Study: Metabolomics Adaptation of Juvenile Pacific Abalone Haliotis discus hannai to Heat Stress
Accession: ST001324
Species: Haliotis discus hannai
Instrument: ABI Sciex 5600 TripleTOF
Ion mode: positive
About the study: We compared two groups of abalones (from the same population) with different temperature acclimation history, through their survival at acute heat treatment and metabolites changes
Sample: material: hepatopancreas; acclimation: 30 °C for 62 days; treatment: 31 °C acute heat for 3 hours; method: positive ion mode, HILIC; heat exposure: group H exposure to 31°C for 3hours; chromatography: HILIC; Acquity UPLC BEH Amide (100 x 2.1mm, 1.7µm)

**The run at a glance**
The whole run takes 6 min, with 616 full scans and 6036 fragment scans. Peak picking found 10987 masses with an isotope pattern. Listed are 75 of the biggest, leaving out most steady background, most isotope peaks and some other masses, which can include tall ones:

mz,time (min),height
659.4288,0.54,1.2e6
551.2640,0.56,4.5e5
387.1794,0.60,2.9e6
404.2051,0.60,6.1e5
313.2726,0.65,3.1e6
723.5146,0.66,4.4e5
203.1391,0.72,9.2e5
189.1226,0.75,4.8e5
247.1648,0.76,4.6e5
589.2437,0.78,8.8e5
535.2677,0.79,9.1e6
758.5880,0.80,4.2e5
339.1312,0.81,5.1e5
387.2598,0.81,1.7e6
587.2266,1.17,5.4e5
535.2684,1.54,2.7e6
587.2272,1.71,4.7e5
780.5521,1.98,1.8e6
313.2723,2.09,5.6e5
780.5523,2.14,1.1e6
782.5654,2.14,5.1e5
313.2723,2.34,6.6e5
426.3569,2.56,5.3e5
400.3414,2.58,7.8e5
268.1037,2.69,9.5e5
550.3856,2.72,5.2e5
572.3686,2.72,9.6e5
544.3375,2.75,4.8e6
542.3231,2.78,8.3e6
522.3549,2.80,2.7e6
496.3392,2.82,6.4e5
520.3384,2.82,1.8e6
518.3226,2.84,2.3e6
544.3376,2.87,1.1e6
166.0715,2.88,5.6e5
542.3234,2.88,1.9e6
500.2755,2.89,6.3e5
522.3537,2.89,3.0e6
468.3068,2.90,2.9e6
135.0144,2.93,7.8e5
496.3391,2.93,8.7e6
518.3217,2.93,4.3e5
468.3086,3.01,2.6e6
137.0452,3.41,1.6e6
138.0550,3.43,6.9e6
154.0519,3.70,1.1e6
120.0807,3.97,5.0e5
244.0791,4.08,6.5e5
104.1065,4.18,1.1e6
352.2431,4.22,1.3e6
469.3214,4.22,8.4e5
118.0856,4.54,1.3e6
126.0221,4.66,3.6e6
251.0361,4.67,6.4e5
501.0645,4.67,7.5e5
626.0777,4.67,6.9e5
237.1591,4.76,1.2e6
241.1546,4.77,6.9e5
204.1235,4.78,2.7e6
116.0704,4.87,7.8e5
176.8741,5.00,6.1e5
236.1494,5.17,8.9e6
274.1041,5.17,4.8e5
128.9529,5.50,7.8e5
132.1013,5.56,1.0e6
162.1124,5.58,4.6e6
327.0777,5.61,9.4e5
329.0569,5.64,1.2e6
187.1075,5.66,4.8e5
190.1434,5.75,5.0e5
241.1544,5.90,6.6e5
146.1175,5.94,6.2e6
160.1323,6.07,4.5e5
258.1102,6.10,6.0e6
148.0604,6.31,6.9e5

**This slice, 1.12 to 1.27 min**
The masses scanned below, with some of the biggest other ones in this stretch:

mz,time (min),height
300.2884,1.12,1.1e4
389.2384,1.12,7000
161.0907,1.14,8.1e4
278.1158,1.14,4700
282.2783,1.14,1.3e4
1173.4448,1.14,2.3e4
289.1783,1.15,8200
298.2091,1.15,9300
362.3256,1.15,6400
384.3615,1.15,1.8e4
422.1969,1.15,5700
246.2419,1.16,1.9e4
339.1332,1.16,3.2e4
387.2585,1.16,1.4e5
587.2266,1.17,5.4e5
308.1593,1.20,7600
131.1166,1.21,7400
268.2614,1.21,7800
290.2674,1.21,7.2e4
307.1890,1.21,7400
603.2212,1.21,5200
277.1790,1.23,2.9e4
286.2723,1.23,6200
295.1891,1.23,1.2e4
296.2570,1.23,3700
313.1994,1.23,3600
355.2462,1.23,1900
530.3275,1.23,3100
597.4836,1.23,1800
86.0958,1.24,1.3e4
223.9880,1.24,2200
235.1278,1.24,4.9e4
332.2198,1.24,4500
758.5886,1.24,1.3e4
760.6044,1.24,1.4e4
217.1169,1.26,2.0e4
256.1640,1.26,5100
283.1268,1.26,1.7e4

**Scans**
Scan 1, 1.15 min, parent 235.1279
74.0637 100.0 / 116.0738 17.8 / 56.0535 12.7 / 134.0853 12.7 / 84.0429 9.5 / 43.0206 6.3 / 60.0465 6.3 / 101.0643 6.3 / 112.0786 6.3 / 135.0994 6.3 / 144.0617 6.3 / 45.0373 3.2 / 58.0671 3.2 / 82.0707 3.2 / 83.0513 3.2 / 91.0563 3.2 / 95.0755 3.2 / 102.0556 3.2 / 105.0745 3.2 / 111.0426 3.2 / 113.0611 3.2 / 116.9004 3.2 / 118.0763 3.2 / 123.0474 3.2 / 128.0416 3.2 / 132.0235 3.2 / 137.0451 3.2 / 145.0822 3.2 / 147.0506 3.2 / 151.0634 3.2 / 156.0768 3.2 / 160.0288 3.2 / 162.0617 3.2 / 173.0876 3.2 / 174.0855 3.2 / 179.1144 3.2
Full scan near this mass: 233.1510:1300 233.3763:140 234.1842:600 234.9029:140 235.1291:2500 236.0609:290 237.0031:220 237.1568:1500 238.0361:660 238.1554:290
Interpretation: Composition C9H19N2O5+; not identified further. A better scan would help confirm this. Much of the strong signal is not assigned to this ion.

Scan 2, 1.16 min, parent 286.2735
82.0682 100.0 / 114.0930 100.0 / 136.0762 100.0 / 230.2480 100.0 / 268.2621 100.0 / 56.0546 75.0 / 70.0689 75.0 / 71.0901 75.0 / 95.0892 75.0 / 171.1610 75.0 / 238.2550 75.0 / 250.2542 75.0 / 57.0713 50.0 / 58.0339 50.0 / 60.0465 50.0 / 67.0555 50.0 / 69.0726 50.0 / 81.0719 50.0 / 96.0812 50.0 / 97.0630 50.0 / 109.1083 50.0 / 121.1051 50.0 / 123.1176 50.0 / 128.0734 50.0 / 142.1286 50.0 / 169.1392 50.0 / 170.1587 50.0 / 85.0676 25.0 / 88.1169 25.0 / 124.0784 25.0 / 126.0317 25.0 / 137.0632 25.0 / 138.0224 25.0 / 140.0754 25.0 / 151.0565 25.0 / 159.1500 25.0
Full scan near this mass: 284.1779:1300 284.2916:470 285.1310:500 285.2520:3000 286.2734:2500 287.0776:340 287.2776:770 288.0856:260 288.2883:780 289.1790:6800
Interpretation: Composition C17H36NO2+; not identified further. Much of the strong signal is not assigned to this ion.

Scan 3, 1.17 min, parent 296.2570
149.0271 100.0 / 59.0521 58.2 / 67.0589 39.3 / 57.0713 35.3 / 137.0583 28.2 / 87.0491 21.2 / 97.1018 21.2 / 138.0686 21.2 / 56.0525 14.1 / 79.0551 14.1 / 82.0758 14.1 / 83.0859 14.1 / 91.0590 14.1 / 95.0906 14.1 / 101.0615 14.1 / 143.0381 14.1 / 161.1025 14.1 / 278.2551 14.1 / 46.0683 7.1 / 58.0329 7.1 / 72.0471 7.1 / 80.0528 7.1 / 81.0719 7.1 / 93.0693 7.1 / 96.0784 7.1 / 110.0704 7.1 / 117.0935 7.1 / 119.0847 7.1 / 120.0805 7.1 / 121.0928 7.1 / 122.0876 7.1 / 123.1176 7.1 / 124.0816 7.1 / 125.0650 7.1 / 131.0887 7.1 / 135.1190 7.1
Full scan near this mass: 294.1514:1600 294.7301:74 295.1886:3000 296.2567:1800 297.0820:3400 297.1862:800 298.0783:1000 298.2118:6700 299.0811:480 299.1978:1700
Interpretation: Tentative composition C18H34NO2+. This spectrum alone may not be enough to confirm it.

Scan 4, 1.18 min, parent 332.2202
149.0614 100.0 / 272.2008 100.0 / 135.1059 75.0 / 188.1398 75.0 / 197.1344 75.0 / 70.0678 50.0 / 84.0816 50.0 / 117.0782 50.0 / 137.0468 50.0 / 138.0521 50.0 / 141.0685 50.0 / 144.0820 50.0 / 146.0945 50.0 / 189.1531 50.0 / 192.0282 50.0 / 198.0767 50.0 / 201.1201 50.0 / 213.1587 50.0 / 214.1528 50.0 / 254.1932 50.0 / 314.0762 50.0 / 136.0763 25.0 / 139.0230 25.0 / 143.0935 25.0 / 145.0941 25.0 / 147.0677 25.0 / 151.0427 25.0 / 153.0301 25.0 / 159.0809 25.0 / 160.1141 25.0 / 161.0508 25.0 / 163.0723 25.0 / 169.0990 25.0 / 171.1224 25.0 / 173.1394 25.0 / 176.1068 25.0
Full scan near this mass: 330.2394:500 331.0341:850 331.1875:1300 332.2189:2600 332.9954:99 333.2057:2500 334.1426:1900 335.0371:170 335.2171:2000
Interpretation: Mass differences fit C2H4O2 to 272.2008. Small ions: 160.1141 C11H14N+, 144.0820 C10H10N+, 84.0816 C5H10N+. Possible markers: 84.0816 (lysine or pipecolate immonium).

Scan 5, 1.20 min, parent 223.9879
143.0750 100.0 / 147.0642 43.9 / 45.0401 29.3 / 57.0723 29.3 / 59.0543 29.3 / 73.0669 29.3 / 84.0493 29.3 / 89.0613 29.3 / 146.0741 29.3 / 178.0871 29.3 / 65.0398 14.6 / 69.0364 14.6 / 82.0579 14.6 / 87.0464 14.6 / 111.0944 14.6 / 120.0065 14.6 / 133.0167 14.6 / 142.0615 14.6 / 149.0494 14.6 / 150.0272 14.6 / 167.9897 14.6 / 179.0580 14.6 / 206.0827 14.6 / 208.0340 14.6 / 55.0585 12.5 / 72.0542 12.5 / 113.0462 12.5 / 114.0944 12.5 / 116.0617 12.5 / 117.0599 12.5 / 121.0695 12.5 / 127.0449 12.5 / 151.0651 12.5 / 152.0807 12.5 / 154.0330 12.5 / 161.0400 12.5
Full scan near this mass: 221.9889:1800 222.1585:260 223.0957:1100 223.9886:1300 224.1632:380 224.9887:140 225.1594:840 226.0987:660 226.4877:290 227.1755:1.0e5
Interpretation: Unknown.

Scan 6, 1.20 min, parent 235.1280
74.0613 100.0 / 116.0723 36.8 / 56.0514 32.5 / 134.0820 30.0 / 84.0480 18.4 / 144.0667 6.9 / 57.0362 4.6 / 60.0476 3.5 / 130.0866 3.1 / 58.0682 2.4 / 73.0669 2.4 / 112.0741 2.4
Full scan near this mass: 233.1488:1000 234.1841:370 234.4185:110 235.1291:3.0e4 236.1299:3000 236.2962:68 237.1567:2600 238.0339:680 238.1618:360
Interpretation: C9H19N2O5+; most likely C9H18N2O5 as [M+H]+. No structure assigned.
Peaks:
m/z 144.0667 C6H10NO3+ (C3H9NO2 lost)
m/z 134.0820 C5H12NO3+
m/z 116.0723 C5H10NO2+
m/z 74.0613 C3H8NO+
m/z 56.0514 C3H6N+
Candidates for C9H18N2O5 [M+H]+, with the chance of each:
COC(=O)C(NC(=O)C(N)C(C)O)C(C)O (in silico), p=13%
none of these, p=87%

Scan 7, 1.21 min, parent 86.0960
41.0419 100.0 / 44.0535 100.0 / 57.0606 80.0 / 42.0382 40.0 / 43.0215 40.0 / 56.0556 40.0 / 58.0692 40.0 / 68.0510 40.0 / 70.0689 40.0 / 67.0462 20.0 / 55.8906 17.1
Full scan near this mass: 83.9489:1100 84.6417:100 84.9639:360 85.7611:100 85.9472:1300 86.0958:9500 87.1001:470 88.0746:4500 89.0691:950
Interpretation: Tentative composition C5H12N+. Much of the strong signal is not assigned to this ion.

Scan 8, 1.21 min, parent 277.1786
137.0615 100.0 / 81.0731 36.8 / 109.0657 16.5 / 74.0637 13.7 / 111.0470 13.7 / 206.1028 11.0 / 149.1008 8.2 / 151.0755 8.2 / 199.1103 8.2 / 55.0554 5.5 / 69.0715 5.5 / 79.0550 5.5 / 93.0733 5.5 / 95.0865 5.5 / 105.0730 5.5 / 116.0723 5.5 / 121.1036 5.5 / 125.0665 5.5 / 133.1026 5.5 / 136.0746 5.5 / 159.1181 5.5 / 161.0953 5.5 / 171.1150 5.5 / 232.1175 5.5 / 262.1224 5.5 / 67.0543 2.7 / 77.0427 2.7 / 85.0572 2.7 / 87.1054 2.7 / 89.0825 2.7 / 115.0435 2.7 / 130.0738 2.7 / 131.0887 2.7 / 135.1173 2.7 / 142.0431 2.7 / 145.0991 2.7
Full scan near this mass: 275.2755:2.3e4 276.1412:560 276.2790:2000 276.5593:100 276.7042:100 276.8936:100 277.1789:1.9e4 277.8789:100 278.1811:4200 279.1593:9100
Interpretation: Tentative composition C17H25O3+. A better scan would help confirm this.
Peaks:
m/z 159.1181 C12H15+
m/z 151.0755 C9H11O2+
m/z 137.0615 C8H9O2+
m/z 133.1026 C10H13+
m/z 121.1036 C9H13+
m/z 109.0657 C7H9O+
m/z 95.0865 C7H11+
m/z 79.0550 C6H7+
m/z 69.0715 C5H9+
m/z 55.0554 C4H7+

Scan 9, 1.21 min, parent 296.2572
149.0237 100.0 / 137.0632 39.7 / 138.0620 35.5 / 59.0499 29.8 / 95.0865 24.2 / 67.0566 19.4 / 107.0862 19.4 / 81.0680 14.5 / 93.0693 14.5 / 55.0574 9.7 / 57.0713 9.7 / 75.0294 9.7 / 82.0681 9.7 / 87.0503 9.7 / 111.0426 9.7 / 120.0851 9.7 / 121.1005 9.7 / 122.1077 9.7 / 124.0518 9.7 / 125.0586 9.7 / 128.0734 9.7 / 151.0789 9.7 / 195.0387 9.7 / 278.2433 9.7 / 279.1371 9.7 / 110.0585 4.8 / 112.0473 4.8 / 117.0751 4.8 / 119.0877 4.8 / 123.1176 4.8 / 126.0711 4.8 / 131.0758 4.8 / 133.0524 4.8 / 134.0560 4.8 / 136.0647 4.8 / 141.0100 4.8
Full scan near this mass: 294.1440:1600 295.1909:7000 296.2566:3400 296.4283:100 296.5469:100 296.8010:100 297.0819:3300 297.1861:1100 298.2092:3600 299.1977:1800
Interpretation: Tentative composition C18H34NO2+. Much of the strong signal is not assigned to this ion.

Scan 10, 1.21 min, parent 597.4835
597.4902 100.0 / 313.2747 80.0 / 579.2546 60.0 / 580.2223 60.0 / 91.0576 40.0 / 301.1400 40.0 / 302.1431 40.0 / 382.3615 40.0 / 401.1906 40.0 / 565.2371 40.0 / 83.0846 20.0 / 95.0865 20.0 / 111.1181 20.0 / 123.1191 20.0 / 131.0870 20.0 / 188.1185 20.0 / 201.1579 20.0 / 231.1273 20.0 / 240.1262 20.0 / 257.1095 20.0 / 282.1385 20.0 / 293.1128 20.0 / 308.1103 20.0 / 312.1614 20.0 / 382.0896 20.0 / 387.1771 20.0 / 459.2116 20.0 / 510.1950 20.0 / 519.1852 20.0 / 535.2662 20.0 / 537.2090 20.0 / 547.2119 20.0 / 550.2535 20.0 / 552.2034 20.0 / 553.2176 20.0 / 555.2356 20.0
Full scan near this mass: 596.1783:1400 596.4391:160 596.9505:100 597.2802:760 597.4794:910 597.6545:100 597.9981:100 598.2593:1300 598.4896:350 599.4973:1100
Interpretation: Small ions: 131.0870 C10H11+, 123.1191 C9H15+, 111.1181 C8H15+, 95.0865 C7H11+.

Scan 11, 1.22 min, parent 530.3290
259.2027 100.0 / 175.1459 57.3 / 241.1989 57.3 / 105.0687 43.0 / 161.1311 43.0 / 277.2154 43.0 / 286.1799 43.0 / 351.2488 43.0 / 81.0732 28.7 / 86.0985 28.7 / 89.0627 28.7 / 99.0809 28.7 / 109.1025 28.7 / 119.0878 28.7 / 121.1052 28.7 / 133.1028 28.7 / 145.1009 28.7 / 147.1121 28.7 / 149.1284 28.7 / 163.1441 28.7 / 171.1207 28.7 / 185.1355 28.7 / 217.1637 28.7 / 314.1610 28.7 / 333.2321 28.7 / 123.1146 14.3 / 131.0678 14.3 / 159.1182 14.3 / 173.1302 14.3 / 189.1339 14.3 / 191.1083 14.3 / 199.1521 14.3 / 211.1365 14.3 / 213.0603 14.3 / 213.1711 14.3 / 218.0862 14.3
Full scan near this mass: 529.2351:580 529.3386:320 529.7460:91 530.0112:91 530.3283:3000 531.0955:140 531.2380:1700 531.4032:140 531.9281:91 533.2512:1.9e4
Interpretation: Small ions: 163.1441 C7H19N2O2+, 159.1182 C12H15+, 149.1284 C6H17N2O2+, 133.1028 C10H13+, 109.1025 C8H13+, 86.0985 C5H12N+. Possible markers: 86.0985 (leucine or isoleucine immonium).

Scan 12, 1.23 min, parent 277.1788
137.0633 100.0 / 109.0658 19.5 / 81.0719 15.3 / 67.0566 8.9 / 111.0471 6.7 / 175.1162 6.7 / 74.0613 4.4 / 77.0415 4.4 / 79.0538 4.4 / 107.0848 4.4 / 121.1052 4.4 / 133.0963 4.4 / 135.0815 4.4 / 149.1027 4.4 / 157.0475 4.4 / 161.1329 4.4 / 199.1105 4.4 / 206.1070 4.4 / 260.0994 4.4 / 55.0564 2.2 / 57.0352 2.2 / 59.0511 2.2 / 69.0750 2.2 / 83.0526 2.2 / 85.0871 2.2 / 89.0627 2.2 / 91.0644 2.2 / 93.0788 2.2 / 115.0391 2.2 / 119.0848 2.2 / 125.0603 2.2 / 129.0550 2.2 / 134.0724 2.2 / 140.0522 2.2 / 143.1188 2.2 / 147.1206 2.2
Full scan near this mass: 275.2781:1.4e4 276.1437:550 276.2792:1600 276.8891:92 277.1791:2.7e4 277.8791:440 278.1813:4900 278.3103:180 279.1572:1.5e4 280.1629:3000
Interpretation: Tentative composition C17H25O3+. Much of the strong signal is not assigned to this ion.

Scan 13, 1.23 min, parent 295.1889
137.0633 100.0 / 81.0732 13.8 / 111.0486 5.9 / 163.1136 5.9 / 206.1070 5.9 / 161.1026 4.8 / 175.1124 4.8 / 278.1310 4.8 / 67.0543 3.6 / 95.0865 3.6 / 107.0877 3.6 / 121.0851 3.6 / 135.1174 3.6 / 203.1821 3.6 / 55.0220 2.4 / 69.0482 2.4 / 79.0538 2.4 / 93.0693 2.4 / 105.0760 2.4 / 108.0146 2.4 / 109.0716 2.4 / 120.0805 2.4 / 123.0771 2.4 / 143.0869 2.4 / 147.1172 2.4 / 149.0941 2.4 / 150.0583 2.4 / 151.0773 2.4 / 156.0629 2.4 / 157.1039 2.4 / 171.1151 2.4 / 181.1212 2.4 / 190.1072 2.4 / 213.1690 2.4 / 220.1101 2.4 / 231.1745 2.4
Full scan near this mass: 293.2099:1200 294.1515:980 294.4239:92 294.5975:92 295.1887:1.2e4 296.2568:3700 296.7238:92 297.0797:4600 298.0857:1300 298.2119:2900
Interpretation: Tentative composition C17H27O4+. Another ion of the same compound would help confirm this. Much of the strong signal is not assigned to this ion.

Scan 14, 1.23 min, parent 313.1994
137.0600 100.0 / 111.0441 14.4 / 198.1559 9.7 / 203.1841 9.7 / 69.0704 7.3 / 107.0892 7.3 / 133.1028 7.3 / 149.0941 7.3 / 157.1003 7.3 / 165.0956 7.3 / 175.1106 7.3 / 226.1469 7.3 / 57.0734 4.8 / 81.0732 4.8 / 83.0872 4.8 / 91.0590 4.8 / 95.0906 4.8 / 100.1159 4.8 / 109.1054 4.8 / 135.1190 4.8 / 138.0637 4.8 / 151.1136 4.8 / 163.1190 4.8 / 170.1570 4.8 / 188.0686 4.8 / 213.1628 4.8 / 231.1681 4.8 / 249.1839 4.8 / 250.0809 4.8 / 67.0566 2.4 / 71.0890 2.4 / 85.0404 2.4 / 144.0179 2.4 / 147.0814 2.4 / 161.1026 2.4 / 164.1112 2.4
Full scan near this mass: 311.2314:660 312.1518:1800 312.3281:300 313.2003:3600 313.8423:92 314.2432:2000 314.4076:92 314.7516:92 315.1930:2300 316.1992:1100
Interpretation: Tentative composition C17H29O5+.
Peaks:
m/z 151.1136 C10H15O+
m/z 137.0600 C8H9O2+
m/z 135.1190 C10H15+
m/z 133.1028 C10H13+
m/z 111.0441 C6H7O2+
m/z 83.0872 C6H11+
m/z 69.0704 C5H9+

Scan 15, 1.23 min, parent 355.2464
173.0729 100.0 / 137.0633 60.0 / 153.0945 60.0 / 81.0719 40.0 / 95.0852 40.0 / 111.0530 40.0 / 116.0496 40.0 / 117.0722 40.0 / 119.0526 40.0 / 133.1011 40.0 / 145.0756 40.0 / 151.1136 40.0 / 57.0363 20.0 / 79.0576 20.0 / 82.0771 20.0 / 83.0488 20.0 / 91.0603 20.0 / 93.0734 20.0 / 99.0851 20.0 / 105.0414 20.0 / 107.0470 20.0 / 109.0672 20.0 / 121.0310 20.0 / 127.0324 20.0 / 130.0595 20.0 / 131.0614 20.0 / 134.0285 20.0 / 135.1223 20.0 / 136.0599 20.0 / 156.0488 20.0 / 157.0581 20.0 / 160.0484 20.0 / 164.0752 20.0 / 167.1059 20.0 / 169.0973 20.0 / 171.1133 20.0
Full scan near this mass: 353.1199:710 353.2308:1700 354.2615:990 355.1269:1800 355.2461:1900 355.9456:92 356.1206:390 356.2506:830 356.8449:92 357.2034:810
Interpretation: Tentative composition C20H35O5+. This spectrum alone may not be enough to confirm it. Much of the strong signal is not assigned to this ion.

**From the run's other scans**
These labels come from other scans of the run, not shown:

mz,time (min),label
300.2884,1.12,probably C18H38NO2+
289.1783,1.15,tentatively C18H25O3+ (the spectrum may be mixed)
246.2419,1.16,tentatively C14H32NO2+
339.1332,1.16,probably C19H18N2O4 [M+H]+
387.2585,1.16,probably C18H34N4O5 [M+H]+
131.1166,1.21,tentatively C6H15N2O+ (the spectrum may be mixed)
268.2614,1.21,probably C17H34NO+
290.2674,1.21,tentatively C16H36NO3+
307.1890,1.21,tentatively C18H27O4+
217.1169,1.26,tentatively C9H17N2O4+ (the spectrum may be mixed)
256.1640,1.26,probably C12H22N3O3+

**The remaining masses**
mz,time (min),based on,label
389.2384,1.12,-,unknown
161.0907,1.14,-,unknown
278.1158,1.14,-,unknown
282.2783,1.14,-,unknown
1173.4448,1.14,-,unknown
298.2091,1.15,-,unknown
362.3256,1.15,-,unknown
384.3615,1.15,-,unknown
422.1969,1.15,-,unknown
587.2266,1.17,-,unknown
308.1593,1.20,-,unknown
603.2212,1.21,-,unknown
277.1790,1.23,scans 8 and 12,tentatively C17H25O3+
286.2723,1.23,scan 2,probably C17H36NO2+ (the spectrum may be mixed)
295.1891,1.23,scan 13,tentatively C17H27O4+ (the spectrum may be mixed)
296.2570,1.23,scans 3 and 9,tentatively C18H34NO2+
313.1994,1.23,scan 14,tentatively C17H29O5+
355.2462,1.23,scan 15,tentatively C20H35O5+ (the spectrum may be mixed)
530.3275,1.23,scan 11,unknown
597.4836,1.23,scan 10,unknown
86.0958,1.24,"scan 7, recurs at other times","tentatively C5H12N+ (the spectrum may be mixed) (perhaps background, or a peak's tail)"
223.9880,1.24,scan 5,unknown
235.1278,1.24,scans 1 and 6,probably C9H18N2O5 [M+H]+
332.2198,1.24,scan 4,unknown
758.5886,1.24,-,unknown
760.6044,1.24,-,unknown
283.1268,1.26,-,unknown